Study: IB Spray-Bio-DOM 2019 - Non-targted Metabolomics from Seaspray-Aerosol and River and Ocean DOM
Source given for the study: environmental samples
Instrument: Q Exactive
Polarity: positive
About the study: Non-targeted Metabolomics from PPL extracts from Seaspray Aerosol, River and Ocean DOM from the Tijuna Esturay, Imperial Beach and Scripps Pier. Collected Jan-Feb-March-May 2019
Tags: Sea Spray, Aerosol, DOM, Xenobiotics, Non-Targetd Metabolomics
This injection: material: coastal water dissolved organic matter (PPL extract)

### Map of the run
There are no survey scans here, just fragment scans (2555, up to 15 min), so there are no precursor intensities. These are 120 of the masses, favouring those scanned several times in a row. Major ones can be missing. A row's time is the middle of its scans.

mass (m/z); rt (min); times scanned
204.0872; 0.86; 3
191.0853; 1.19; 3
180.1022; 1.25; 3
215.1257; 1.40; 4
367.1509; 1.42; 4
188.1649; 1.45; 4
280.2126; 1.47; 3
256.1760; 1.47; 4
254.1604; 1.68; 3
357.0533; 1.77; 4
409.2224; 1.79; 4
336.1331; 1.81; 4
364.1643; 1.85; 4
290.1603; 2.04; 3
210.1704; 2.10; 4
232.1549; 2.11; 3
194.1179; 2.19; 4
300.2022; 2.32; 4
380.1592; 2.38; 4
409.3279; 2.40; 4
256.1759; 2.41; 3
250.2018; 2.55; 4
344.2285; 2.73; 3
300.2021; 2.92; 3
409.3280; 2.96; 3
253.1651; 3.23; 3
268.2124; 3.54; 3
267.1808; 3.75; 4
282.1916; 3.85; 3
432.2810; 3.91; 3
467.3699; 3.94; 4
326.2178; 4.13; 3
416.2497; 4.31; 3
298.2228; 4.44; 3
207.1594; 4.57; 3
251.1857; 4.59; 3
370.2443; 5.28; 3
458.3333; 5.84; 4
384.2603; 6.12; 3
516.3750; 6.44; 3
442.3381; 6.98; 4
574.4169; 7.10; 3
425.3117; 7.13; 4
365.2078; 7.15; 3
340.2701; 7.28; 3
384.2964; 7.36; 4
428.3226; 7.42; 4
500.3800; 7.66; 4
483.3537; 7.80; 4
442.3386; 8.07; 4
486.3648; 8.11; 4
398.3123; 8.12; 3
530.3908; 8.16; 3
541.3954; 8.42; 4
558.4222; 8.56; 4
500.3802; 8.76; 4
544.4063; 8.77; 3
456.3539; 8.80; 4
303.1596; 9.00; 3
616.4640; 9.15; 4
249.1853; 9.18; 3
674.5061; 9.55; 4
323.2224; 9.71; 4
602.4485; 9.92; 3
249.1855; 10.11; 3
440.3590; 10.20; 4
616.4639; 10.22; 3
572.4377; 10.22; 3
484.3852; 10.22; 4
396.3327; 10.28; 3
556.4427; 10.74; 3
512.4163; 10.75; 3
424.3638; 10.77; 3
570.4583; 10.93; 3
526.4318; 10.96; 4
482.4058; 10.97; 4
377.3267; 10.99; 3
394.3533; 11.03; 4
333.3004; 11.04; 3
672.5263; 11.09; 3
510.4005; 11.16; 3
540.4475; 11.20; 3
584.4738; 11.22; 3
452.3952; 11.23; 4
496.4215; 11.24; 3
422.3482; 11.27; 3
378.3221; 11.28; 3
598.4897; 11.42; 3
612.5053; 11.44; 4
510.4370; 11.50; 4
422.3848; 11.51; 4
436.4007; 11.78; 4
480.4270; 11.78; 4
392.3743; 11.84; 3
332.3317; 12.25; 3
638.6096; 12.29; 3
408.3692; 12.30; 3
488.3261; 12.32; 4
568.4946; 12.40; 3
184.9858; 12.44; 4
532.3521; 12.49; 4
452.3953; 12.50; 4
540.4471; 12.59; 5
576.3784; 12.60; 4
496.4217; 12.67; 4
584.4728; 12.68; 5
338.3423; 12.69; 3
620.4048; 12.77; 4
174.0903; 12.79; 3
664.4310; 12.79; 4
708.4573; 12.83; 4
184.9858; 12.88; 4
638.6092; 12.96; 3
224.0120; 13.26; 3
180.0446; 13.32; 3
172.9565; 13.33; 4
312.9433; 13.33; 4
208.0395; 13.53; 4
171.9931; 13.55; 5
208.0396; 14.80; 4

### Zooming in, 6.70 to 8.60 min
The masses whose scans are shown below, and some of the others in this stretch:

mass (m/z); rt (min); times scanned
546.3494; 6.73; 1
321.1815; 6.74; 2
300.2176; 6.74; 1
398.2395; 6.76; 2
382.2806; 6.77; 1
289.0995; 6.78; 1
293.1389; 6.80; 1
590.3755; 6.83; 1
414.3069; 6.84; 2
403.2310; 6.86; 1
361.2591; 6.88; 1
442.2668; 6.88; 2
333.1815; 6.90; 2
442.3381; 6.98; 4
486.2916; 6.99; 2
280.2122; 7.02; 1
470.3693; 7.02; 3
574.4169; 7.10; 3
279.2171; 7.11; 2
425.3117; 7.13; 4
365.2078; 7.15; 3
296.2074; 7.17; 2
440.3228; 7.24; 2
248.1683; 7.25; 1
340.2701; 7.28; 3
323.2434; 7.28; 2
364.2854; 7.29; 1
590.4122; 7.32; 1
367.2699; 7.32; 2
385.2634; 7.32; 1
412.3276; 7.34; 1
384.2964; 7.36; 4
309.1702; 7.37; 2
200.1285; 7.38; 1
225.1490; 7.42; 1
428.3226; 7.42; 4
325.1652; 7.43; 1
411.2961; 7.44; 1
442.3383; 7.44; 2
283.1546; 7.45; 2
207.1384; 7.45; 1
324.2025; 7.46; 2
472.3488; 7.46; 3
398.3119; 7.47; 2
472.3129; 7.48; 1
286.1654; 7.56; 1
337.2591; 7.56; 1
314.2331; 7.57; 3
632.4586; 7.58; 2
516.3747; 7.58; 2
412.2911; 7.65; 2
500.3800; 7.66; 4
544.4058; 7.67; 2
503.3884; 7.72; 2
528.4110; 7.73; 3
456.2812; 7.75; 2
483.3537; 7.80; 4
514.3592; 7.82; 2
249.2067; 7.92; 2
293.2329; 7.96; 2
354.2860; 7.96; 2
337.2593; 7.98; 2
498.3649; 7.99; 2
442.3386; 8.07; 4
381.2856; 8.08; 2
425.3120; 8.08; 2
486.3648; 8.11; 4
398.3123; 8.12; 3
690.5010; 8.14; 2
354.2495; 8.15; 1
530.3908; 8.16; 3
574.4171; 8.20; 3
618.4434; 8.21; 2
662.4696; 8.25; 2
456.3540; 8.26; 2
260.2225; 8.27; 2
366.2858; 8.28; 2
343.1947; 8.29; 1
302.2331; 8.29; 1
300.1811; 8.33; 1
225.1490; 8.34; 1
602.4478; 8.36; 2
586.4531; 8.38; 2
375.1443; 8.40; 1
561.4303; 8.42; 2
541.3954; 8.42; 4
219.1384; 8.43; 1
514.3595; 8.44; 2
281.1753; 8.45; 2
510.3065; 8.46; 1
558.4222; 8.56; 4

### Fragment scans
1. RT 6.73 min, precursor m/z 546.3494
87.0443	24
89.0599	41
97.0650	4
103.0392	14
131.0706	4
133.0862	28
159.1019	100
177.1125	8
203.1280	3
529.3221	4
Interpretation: Level 3: related to the [M+NH4]+ ion of undecaethylene glycol, OCCOCCOCCOCCOCCOCCOCCOCCOCCOCCOCCO, with +C2H2 (+26.0157 Da). That gives C24H48O12 ([M+NH4]+). Treat the relationship as a lead only.
Assigned peaks:
87.0443 C4H7O2+
89.0599 C4H9O2+
131.0706 C6H11O3+
159.1019 C8H15O3+
177.1125 C8H17O4+
203.1280 C10H19O4+
529.3221 C24H49O12+ (loss of NH3)

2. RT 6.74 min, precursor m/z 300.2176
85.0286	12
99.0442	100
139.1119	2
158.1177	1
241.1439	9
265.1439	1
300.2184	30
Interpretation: Ion formula C16H30NO4+; adduct and structure open.
Assigned peaks:
85.0286 C4H5O2+
99.0442 C5H7O2+
241.1439 C13H21O4+ (loss of C3H9N)
300.2184 C16H30NO4+ precursor

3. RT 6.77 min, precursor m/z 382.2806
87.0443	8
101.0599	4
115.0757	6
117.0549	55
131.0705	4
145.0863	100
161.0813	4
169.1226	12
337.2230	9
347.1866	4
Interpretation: Likely formula C18H36O7 ([M+NH4]+, ion C18H40NO7+).
Assigned peaks:
87.0443 C4H7O2+
101.0599 C5H9O2+
115.0757 C6H11O2+
117.0549 C5H9O3+
131.0705 C6H11O3+
145.0863 C7H13O3+
169.1226 C10H17O2+
337.2230 C16H33O7+ (loss of C2H7N)

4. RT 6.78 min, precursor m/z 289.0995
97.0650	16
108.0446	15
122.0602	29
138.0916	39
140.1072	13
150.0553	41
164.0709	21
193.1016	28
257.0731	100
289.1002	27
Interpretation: Losses from the precursor: CH4O to 257.0731. By mass alone: 138.0916 C8H12NO+, 122.0602 C7H8NO+, 108.0446 C6H6NO+, 97.0650 C6H9O+.

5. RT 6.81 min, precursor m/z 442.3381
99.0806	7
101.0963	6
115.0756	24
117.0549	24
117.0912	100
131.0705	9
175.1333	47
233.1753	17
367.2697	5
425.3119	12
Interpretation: Tentatively PPG (7), CC(O)COC(C)COC(C)COC(C)COC(C)COC(C)COC(C)CO (C21H44O8, [M+NH4]+).
Assigned peaks:
99.0806 C6H11O+
101.0963 C6H13O+
115.0756 C6H11O2+
117.0549 C5H9O3+
117.0912 C6H13O2+
131.0705 C6H11O3+
175.1333 C9H19O3+
233.1753 C12H25O4+
367.2697 C18H39O7+ (loss of C3H9NO)
425.3119 C21H45O8+ (loss of NH3)
Ranked candidates for C21H44O8 [M+NH4]+:
PPG (7), CC(O)COC(C)COC(C)COC(C)COC(C)COC(C)COC(C)CO, p=0.66
CC(O)COCC(C)OCC(C)OCC(C)OCC(C)OCC(C)OCC(C)O, p=0.04
something else, p=0.30

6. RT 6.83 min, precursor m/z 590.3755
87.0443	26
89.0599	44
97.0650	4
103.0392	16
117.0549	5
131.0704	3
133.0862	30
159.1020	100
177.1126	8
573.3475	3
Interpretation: Likely formula C26H52O13 ([M+NH4]+, ion C26H56NO13+).
Assigned peaks:
87.0443 C4H7O2+
89.0599 C4H9O2+
103.0392 C4H7O3+
117.0549 C5H9O3+
159.1020 C8H15O3+
177.1126 C8H17O4+
Ranked candidates for C26H52O13 [M+NH4]+:
CCCCOC(=O)COCCOCCOCCOCCOCCOCCOCCOCCOCCOCCO (in silico), p=0.14
something else, p=0.86

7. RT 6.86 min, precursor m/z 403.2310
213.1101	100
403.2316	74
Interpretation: Ion formula C18H36NaO8+; adduct and structure open. This ion alone may not settle the call.
Assigned peaks:
213.1101 C9H18NaO4+
403.2316 C18H36NaO8+ precursor

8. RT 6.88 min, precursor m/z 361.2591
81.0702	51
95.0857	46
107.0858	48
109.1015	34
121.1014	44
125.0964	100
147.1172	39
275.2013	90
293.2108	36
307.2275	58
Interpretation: Likely formula C19H36O6 ([M+H]+, ion C19H37O6+). Likely class: Fatty Acyls.
Assigned peaks:
81.0702 C6H9+
95.0857 C7H11+
107.0858 C8H11+
109.1015 C8H13+
121.1014 C9H13+
125.0964 C8H13O+
147.1172 C11H15+
275.2013 C18H27O2+
293.2108 C18H29O3+
307.2275 C19H31O3+ (loss of 3 H2O)

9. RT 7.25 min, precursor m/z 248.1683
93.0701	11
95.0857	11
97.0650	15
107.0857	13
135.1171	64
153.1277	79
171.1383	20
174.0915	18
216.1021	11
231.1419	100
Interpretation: Ion formula C12H26NO2S+; adduct and structure open.
Assigned peaks:
93.0701 C7H9+
95.0857 C7H11+
97.0650 C6H9O+
107.0857 C8H11+
135.1171 C10H15+
153.1277 C10H17O+
171.1383 C10H19O2+ (loss of C2H7NS)
231.1419 C12H23O2S+ (loss of NH3)

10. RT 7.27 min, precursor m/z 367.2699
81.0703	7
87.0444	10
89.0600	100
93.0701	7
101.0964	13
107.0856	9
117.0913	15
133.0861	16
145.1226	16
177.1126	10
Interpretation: Likely formula C18H38O7 ([M+H]+, ion C18H39O7+).
Assigned peaks:
81.0703 C6H9+
87.0444 C4H7O2+
89.0600 C4H9O2+
93.0701 C7H9+
101.0964 C6H13O+
107.0856 C8H11+
117.0913 C6H13O2+
145.1226 C8H17O2+
177.1126 C8H17O4+

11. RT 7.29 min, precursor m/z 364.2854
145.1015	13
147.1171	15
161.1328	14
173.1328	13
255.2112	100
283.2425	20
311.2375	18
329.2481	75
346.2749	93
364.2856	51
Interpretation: Ion formula C22H38NO3+; adduct and structure open.
Assigned peaks:
145.1015 C11H13+
147.1171 C11H15+
161.1328 C12H17+
173.1328 C13H17+
255.2112 C19H27+
283.2425 C21H31+
311.2375 C22H31O+ (loss of 2 H2O + NH3)
329.2481 C22H33O2+ (loss of H2O + NH3)
346.2749 C22H36NO2+ (loss of H2O)
364.2856 C22H38NO3+ precursor

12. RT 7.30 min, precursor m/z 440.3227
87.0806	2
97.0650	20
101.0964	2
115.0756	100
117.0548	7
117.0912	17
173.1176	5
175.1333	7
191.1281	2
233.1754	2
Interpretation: Likely formula C21H42O8 ([M+NH4]+, ion C21H46NO8+). Likely class: Organooxygen compounds.
Assigned peaks:
97.0650 C6H9O+
115.0756 C6H11O2+
117.0548 C5H9O3+
117.0912 C6H13O2+
173.1176 C9H17O3+
175.1333 C9H19O3+
Ranked candidates for C21H42O8 [M+NH4]+:
CC(O)COC(C)COC(C)COC(C)COC(C)COC(C)COCC1CO1 (in silico), p=0.13
something else, p=0.87

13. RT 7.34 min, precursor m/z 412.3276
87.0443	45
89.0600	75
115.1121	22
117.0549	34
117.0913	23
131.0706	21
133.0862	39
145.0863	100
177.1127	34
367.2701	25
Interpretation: Likely formula C20H42O7 ([M+NH4]+, ion C20H46NO7+).
Assigned peaks:
87.0443 C4H7O2+
89.0600 C4H9O2+
115.1121 C7H15O+
117.0549 C5H9O3+
117.0913 C6H13O2+
131.0706 C6H11O3+
145.0863 C7H13O3+
177.1127 C8H17O4+
367.2701 C18H39O7+ (loss of C2H7N)

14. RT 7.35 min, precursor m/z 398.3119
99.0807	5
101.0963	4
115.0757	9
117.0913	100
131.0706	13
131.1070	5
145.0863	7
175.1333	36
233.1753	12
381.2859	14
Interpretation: Likely formula C19H40O7 ([M+NH4]+, ion C19H44NO7+). Likely class: Organooxygen compounds.
Assigned peaks:
99.0807 C6H11O+
101.0963 C6H13O+
115.0757 C6H11O2+
117.0913 C6H13O2+
131.0706 C6H11O3+
131.1070 C7H15O2+
145.0863 C7H13O3+
175.1333 C9H19O3+
381.2859 C19H41O7+ (loss of NH3)
Ranked candidates for C19H40O7 [M+NH4]+:
COCC(C)OCC(C)OCC(C)OCC(C)OCC(C)OCC(C)O, p=0.07
COCCCOCCCOCCCOCCCOCCCOCCCO, p=0.07
COC(C)COC(C)COC(C)COC(C)COC(C)COC(C)CO, p=0.04
something else, p=0.82

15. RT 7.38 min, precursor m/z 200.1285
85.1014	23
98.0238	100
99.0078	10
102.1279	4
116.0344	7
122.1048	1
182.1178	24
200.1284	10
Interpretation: Ion formula C10H18NO3+; adduct and structure open. Likely class: Fatty Acyls.
Assigned peaks:
85.1014 C6H13+
98.0238 C4H4NO2+
99.0078 C4H3O3+
116.0344 C4H6NO3+ (loss of C6H12)
182.1178 C10H16NO2+ (loss of H2O)
200.1284 C10H18NO3+ precursor

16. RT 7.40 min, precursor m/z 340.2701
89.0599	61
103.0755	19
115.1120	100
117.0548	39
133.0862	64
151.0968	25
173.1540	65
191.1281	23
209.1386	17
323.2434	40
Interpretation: Likely formula C16H34O6 ([M+NH4]+, ion C16H38NO6+).
Assigned peaks:
89.0599 C4H9O2+
103.0755 C5H11O2+
115.1120 C7H15O+
117.0548 C5H9O3+
151.0968 C6H15O4+
173.1540 C10H21O2+
209.1386 C9H21O5+
323.2434 C16H35O6+ (loss of NH3)

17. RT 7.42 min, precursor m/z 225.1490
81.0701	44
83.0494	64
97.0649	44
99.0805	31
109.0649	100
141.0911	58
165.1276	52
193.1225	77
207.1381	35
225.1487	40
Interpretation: Likely formula C13H20O3 ([M+H]+, ion C13H21O3+).
Assigned peaks:
81.0701 C6H9+
83.0494 C5H7O+
97.0649 C6H9O+
99.0805 C6H11O+
109.0649 C7H9O+
141.0911 C8H13O2+ (loss of C5H8O)
165.1276 C11H17O+ (loss of C2H4O2)
193.1225 C12H17O2+ (loss of CH4O)
207.1381 C13H19O2+ (loss of H2O)
225.1487 C13H21O3+ precursor

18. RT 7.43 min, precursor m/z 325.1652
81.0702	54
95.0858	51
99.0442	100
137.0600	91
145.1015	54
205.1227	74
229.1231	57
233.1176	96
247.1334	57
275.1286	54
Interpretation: Likely formula C17H24O6 ([M+H]+, ion C17H25O6+).
Assigned peaks:
81.0702 C6H9+
95.0858 C7H11+
99.0442 C5H7O2+
137.0600 C8H9O2+
145.1015 C11H13+
205.1227 C13H17O2+
229.1231 C15H17O2+
233.1176 C14H17O3+ (loss of C3H8O3)
247.1334 C15H19O3+ (loss of C2H6O3)
275.1286 C16H19O4+

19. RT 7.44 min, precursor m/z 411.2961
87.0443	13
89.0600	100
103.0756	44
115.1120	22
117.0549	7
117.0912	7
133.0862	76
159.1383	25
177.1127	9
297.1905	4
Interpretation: Likely formula C20H42O8 ([M+H]+, ion C20H43O8+).
Assigned peaks:
87.0443 C4H7O2+
89.0600 C4H9O2+
103.0756 C5H11O2+
115.1120 C7H15O+
117.0549 C5H9O3+
117.0912 C6H13O2+
159.1383 C9H19O2+
177.1127 C8H17O4+
297.1905 C13H29O7+

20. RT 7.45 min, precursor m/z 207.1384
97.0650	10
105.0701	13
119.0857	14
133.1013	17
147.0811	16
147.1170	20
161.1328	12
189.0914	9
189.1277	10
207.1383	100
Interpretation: Elutes with scan 17, and the two masses fit one molecule, C13H20O3, as [M+H]+ there and [M+H-H2O]+ here. The ion is then C13H19O2+.
Assigned peaks:
97.0650 C6H9O+
105.0701 C8H9+
119.0857 C9H11+ (loss of C4H8O2)
147.0811 C10H11O+ (loss of C3H8O)
147.1170 C11H15+ (loss of C2H4O2)
161.1328 C12H17+ (loss of CH2O2)
189.1277 C13H17O+ (loss of H2O)
207.1383 C13H19O2+ precursor

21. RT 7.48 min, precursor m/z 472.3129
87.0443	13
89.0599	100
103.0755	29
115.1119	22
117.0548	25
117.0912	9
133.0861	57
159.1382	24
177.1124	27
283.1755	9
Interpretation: Ion formula C21H46NO10+; adduct and structure open. This ion alone may not settle the call.
Assigned peaks:
87.0443 C4H7O2+
89.0599 C4H9O2+
103.0755 C5H11O2+
115.1119 C7H15O+
117.0548 C5H9O3+
117.0912 C6H13O2+
159.1382 C9H19O2+
177.1124 C8H17O4+
283.1755 C12H27O7+

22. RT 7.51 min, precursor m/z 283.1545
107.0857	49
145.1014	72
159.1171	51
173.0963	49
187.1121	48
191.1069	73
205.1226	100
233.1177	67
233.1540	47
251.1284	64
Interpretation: Likely formula C15H22O5 ([M+H]+, ion C15H23O5+).
Assigned peaks:
107.0857 C8H11+
145.1014 C11H13+
159.1171 C12H15+
173.0963 C12H13O+
187.1121 C13H15O+
191.1069 C12H15O2+ (loss of C3H8O3)
205.1226 C13H17O2+ (loss of C2H6O3)
233.1177 C14H17O3+
251.1284 C14H19O4+ (loss of CH4O)
Ranked candidates for C15H22O5 [M+H]+:
artemisinin, CC1CCC2C(C)C(=O)OC3OC4(C)CCC1C32OO4, p=0.17
CC1CCC2CC(=O)OC3(C)OC4(C)CCC1C23OO4, p=0.09
CC1CCC2C(C)C(=O)OC3OC4CC1C32OC4(C)O, p=0.04
something else, p=0.70

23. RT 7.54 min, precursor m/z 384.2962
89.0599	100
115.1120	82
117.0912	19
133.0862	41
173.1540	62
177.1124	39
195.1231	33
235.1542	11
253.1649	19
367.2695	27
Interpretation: This mass peaks at the same time as that of scan 10, and together they fit one molecule, C18H38O7, as [M+H]+ there and [M+NH4]+ here. That would make the ion C18H42NO7+.
Assigned peaks:
89.0599 C4H9O2+
115.1120 C7H15O+
117.0912 C6H13O2+
173.1540 C10H21O2+
177.1124 C8H17O4+
195.1231 C8H19O5+
253.1649 C11H25O6+
367.2695 C18H39O7+ (loss of NH3)

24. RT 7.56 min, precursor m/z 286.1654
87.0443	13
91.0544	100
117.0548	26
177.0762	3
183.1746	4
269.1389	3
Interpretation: Ion formula C14H24NO5+; adduct and structure open.
Assigned peaks:
87.0443 C4H7O2+
91.0544 C7H7+
117.0548 C5H9O3+
183.1746 C12H23O+

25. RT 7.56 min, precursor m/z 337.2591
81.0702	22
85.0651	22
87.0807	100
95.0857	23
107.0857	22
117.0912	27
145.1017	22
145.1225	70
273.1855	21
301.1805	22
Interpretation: Likely formula C17H36O6 ([M+H]+, ion C17H37O6+). Likely class: Organooxygen compounds.
Assigned peaks:
81.0702 C6H9+
85.0651 C5H9O+
87.0807 C5H11O+
95.0857 C7H11+
107.0857 C8H11+
117.0912 C6H13O2+
145.1017 C11H13+
145.1225 C8H17O2+
Ranked candidates for C17H36O6 [M+H]+:
CCOCC(C)OCC(C)OCC(C)OCC(C)OCC(C)O, p=0.34
CCOC(C)COC(C)COC(C)COC(C)COC(C)CO, p=0.13
something else, p=0.53

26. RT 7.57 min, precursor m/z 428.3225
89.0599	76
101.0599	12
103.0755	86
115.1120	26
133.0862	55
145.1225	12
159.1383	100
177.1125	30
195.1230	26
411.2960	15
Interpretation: Comes out with scan 19, and together they fit one molecule, C20H42O8, as [M+H]+ there and [M+NH4]+ here. So this ion is probably C20H46NO8+.
Assigned peaks:
89.0599 C4H9O2+
101.0599 C5H9O2+
103.0755 C5H11O2+
115.1120 C7H15O+
145.1225 C8H17O2+
159.1383 C9H19O2+
177.1125 C8H17O4+
195.1230 C8H19O5+
411.2960 C20H43O8+ (loss of NH3)
Ranked candidates for C20H42O8 [M+NH4]+:
CCC(C)COCCOCCOCCOCCOCCOCCOCCOC, p=0.07
CCCCCOCCOCCOCCOCCOCCOCCOCCOC, p=0.06
something else, p=0.87

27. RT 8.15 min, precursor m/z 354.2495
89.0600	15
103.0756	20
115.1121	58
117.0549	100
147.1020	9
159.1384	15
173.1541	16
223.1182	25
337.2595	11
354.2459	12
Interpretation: Tentative composition C16H36NO7+.
Assigned peaks:
89.0600 C4H9O2+
103.0756 C5H11O2+
115.1121 C7H15O+
117.0549 C5H9O3+
147.1020 C7H15O3+
159.1384 C9H19O2+
173.1541 C10H21O2+
223.1182 C9H19O6+
354.2459 C16H36NO7+ precursor

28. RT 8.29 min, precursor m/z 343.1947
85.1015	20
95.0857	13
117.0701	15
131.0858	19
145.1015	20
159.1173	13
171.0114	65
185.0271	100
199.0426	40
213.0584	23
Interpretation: Likely formula C18H30O4S ([M+H]+, ion C18H31O4S+).
Assigned peaks:
85.1015 C6H13+
95.0857 C7H11+
117.0701 C9H9+
131.0858 C10H11+
145.1015 C11H13+
159.1173 C12H15+
171.0114 C7H7O3S+
185.0271 C8H9O3S+
199.0426 C9H11O3S+
213.0584 C10H13O3S+
Ranked candidates for C18H30O4S [M+H]+:
O=S(=O)(O)c1ccc(CCCCCCCCCCCCO)cc1 (in silico), p=0.13
something else, p=0.87

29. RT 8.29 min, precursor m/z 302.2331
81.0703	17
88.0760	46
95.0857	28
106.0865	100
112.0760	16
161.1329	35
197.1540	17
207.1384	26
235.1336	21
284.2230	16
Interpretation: A weak lead: FA 12:1;O amide of diethanolamine, C16H31NO4, [M+H]+.
Assigned peaks:
81.0703 C6H9+
88.0760 C4H10NO+
95.0857 C7H11+
106.0865 C4H12NO2+
112.0760 C6H10NO+
161.1329 C12H17+
197.1540 C12H21O2+
207.1384 C13H19O2+
284.2230 C16H30NO3+ (loss of H2O)

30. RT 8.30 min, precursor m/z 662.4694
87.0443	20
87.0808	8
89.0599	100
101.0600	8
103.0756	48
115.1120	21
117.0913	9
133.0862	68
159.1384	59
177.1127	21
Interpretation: Likely formula C31H64O13 ([M+NH4]+, ion C31H68NO13+).
Assigned peaks:
87.0443 C4H7O2+
87.0808 C5H11O+
89.0599 C4H9O2+
101.0600 C5H9O2+
103.0756 C5H11O2+
115.1120 C7H15O+
117.0913 C6H13O2+
159.1384 C9H19O2+
177.1127 C8H17O4+

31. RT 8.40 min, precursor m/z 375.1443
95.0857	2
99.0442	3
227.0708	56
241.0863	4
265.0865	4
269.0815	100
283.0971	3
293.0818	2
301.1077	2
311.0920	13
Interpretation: Tentative composition C20H23O7+.
Assigned peaks:
227.0708 C14H11O3+
265.0865 C17H13O3+
269.0815 C16H13O4+
311.0920 C18H15O5+

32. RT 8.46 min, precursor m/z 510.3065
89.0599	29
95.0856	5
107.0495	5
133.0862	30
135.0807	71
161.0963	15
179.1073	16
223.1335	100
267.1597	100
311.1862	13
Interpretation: Likely formula C27H40O8 ([M+NH4]+, ion C27H44NO8+).
Assigned peaks:
95.0856 C7H11+
107.0495 C7H7O+
135.0807 C9H11O+
161.0963 C11H13O+
179.1073 C11H15O2+
223.1335 C13H19O3+
267.1597 C15H23O4+
311.1862 C17H27O5+
Ranked candidates for C27H40O8 [M+NH4]+:
CC(C)(c1ccc(OCCOCCOCCO)cc1)c1ccc(OCCOCCOCCO)cc1, p=0.25
CC(C)(c1ccc(OCCOCCO)cc1)c1ccc(OCCOCCOCCOCCO)cc1 (in silico), p=0.08
CCC(c1ccc(OCCOCCOCCO)cc1)c1ccc(OCCOCCOCCO)cc1, p=0.04
something else, p=0.63

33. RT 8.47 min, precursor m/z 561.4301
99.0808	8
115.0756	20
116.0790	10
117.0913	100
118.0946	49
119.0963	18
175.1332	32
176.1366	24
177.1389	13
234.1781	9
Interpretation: By mass alone: 117.0913 C6H13O2+, 115.0756 C6H11O2+, 99.0808 C6H11O+.

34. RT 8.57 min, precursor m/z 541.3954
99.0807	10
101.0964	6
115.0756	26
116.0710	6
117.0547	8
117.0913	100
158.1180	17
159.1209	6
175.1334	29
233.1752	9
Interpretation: Tentatively PPG (9), CC(O)COC(C)COC(C)COC(C)COC(C)COC(C)COC(C)COC(C)COC(C)CO (C27H56O10, [M+H]+). Likely class: Organooxygen compounds.
Assigned peaks:
99.0807 C6H11O+
101.0964 C6H13O+
115.0756 C6H11O2+
117.0547 C5H9O3+
117.0913 C6H13O2+
175.1334 C9H19O3+
233.1752 C12H25O4+
Ranked candidates for C27H56O10 [M+H]+:
PPG (9), CC(O)COC(C)COC(C)COC(C)COC(C)COC(C)COC(C)COC(C)COC(C)CO, p=0.64
something else, p=0.36

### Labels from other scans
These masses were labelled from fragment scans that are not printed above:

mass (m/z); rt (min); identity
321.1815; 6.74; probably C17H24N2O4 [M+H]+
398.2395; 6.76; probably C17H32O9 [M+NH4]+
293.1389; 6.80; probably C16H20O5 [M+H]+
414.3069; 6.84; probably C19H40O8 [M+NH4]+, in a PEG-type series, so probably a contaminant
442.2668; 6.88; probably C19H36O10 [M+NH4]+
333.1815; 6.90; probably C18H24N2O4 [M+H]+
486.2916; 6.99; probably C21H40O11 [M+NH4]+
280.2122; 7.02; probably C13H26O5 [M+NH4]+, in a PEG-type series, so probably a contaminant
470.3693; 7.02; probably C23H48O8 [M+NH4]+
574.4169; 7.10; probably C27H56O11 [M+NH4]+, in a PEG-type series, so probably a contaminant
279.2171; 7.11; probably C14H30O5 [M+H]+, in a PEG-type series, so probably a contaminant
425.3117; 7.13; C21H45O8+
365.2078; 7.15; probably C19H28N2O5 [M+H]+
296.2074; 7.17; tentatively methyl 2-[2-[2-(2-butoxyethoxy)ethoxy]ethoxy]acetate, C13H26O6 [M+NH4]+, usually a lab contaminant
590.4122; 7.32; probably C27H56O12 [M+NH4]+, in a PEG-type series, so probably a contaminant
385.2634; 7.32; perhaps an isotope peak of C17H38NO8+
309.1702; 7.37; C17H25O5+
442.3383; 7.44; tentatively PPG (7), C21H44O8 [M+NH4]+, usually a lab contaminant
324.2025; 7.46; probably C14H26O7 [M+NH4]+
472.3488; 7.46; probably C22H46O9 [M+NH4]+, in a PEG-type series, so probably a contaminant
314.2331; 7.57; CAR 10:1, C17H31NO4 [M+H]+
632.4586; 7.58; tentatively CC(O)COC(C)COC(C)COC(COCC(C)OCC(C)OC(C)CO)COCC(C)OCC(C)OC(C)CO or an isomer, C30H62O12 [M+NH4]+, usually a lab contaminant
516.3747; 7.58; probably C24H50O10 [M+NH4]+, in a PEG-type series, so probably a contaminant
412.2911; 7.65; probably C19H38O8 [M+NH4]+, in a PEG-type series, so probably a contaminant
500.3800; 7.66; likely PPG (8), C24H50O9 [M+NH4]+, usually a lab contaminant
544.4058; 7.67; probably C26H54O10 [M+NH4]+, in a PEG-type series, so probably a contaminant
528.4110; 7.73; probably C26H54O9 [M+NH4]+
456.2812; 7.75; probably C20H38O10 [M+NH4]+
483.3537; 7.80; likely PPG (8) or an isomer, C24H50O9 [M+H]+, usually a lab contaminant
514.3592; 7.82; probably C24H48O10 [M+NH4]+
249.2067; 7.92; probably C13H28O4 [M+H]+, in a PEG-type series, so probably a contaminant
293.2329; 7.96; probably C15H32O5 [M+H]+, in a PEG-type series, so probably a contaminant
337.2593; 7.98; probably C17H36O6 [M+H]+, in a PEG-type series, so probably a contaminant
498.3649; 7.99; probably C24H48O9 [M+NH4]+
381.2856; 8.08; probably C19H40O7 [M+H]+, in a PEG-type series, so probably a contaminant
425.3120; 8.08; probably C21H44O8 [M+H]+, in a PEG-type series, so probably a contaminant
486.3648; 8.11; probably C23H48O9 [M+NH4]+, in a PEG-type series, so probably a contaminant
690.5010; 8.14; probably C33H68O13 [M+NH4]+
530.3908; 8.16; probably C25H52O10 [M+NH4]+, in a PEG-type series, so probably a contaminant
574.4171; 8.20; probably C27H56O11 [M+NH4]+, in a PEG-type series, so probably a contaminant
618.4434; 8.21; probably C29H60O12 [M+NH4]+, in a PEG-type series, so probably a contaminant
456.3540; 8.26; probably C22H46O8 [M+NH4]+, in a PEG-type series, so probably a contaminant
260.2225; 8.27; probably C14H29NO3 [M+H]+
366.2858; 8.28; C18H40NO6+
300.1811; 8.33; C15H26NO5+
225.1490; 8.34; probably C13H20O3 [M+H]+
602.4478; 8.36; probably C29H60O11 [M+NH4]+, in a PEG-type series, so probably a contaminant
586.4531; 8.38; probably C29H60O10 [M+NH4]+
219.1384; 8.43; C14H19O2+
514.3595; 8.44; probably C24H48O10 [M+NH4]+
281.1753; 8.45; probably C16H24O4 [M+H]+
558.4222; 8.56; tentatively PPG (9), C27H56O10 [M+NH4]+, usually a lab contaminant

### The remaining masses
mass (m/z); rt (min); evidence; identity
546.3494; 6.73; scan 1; probably C24H48O12 [M+NH4]+, in a PEG-type series, so probably a contaminant
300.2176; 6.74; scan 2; C16H30NO4+
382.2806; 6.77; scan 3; probably C18H36O7 [M+NH4]+
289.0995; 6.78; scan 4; unlabelled
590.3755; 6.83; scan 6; probably C26H52O13 [M+NH4]+, in a PEG-type series, so probably a contaminant
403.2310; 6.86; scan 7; probably C18H36NaO8+
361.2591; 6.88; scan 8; probably C19H36O6 [M+H]+
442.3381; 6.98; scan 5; tentatively PPG (7), C21H44O8 [M+NH4]+, usually a lab contaminant
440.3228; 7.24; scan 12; probably C21H42O8 [M+NH4]+
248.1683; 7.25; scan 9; C12H26NO2S+
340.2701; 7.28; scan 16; probably C16H34O6 [M+NH4]+, in a PEG-type series, so probably a contaminant
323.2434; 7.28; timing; probably [M+H]+ of the molecule that gives 340.2701 (C16H34O6), in a PEG-type series, so probably a contaminant
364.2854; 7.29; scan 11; C22H38NO3+
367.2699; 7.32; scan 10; probably C18H38O7 [M+H]+, in a PEG-type series, so probably a contaminant
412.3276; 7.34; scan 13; probably C20H42O7 [M+NH4]+, in a PEG-type series, so probably a contaminant
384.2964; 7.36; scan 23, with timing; probably [M+NH4]+ of the molecule that gives 367.2699 (C18H38O7), in a PEG-type series, so probably a contaminant
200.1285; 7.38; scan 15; C10H18NO3+
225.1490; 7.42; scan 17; probably C13H20O3 [M+H]+
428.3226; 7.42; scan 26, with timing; probably [M+NH4]+ of the molecule that gives 411.2961 (C20H42O8), in a PEG-type series, so probably a contaminant
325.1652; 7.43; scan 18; probably C17H24O6 [M+H]+
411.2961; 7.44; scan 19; probably C20H42O8 [M+H]+, in a PEG-type series, so probably a contaminant
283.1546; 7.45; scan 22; probably C15H22O5 [M+H]+
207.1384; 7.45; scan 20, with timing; probably [M+H-H2O]+ of the molecule that gives 225.1490 (C13H20O3)
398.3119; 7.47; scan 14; probably C19H40O7 [M+NH4]+, in a PEG-type series, so probably a contaminant
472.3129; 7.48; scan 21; probably C21H46NO10+, in a PEG-type series, so probably a contaminant
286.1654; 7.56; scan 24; C14H24NO5+
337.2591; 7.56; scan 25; probably C17H36O6 [M+H]+, in a PEG-type series, so probably a contaminant
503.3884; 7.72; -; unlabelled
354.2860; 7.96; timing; probably [M+NH4]+ of the molecule that gives 337.2593 (C17H36O6), in a PEG-type series, so probably a contaminant
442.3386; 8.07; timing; probably [M+NH4]+ of the molecule that gives 425.3120 (C21H44O8), in a PEG-type series, so probably a contaminant
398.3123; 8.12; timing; probably [M+NH4]+ of the molecule that gives 381.2856 (C19H40O7), in a PEG-type series, so probably a contaminant
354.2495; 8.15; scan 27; tentatively C16H36NO7+
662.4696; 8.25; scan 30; probably C31H64O13 [M+NH4]+, in a PEG-type series, so probably a contaminant
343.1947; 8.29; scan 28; probably C18H30O4S [M+H]+
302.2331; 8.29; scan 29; tentatively FA 12:1;O amide of diethanolamine, C16H31NO4 [M+H]+
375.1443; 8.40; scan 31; tentatively C20H23O7+
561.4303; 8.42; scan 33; unlabelled
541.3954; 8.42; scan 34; tentatively PPG (9), C27H56O10 [M+H]+, usually a lab contaminant
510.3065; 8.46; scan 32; probably C27H40O8 [M+NH4]+

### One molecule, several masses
- At 7.28 min, 2 masses probably come from one molecule, C16H34O6, in a PEG-type series, so probably a contaminant: 340.2701 [M+NH4]+ and 323.2434 [M+H]+.
- At 7.32 min, 2 masses probably come from one molecule, C18H38O7, in a PEG-type series, so probably a contaminant: 367.2699 [M+H]+ and 384.2964 [M+NH4]+.
- At 7.42 min, 2 masses probably come from one molecule, C13H20O3: 225.1490 [M+H]+ and 207.1384 [M+H-H2O]+.
- At 7.44 min, 2 masses probably come from one molecule, C20H42O8, in a PEG-type series, so probably a contaminant: 411.2961 [M+H]+ and 428.3226 [M+NH4]+.
- At 7.98 min, 2 masses probably come from one molecule, C17H36O6, in a PEG-type series, so probably a contaminant: 337.2593 [M+H]+ and 354.2860 [M+NH4]+.
- At 8.08 min, 2 masses probably come from one molecule, C19H40O7, in a PEG-type series, so probably a contaminant: 381.2856 [M+H]+ and 398.3123 [M+NH4]+.
- At 8.08 min, 2 masses probably come from one molecule, C21H44O8, in a PEG-type series, so probably a contaminant: 425.3120 [M+H]+ and 442.3386 [M+NH4]+.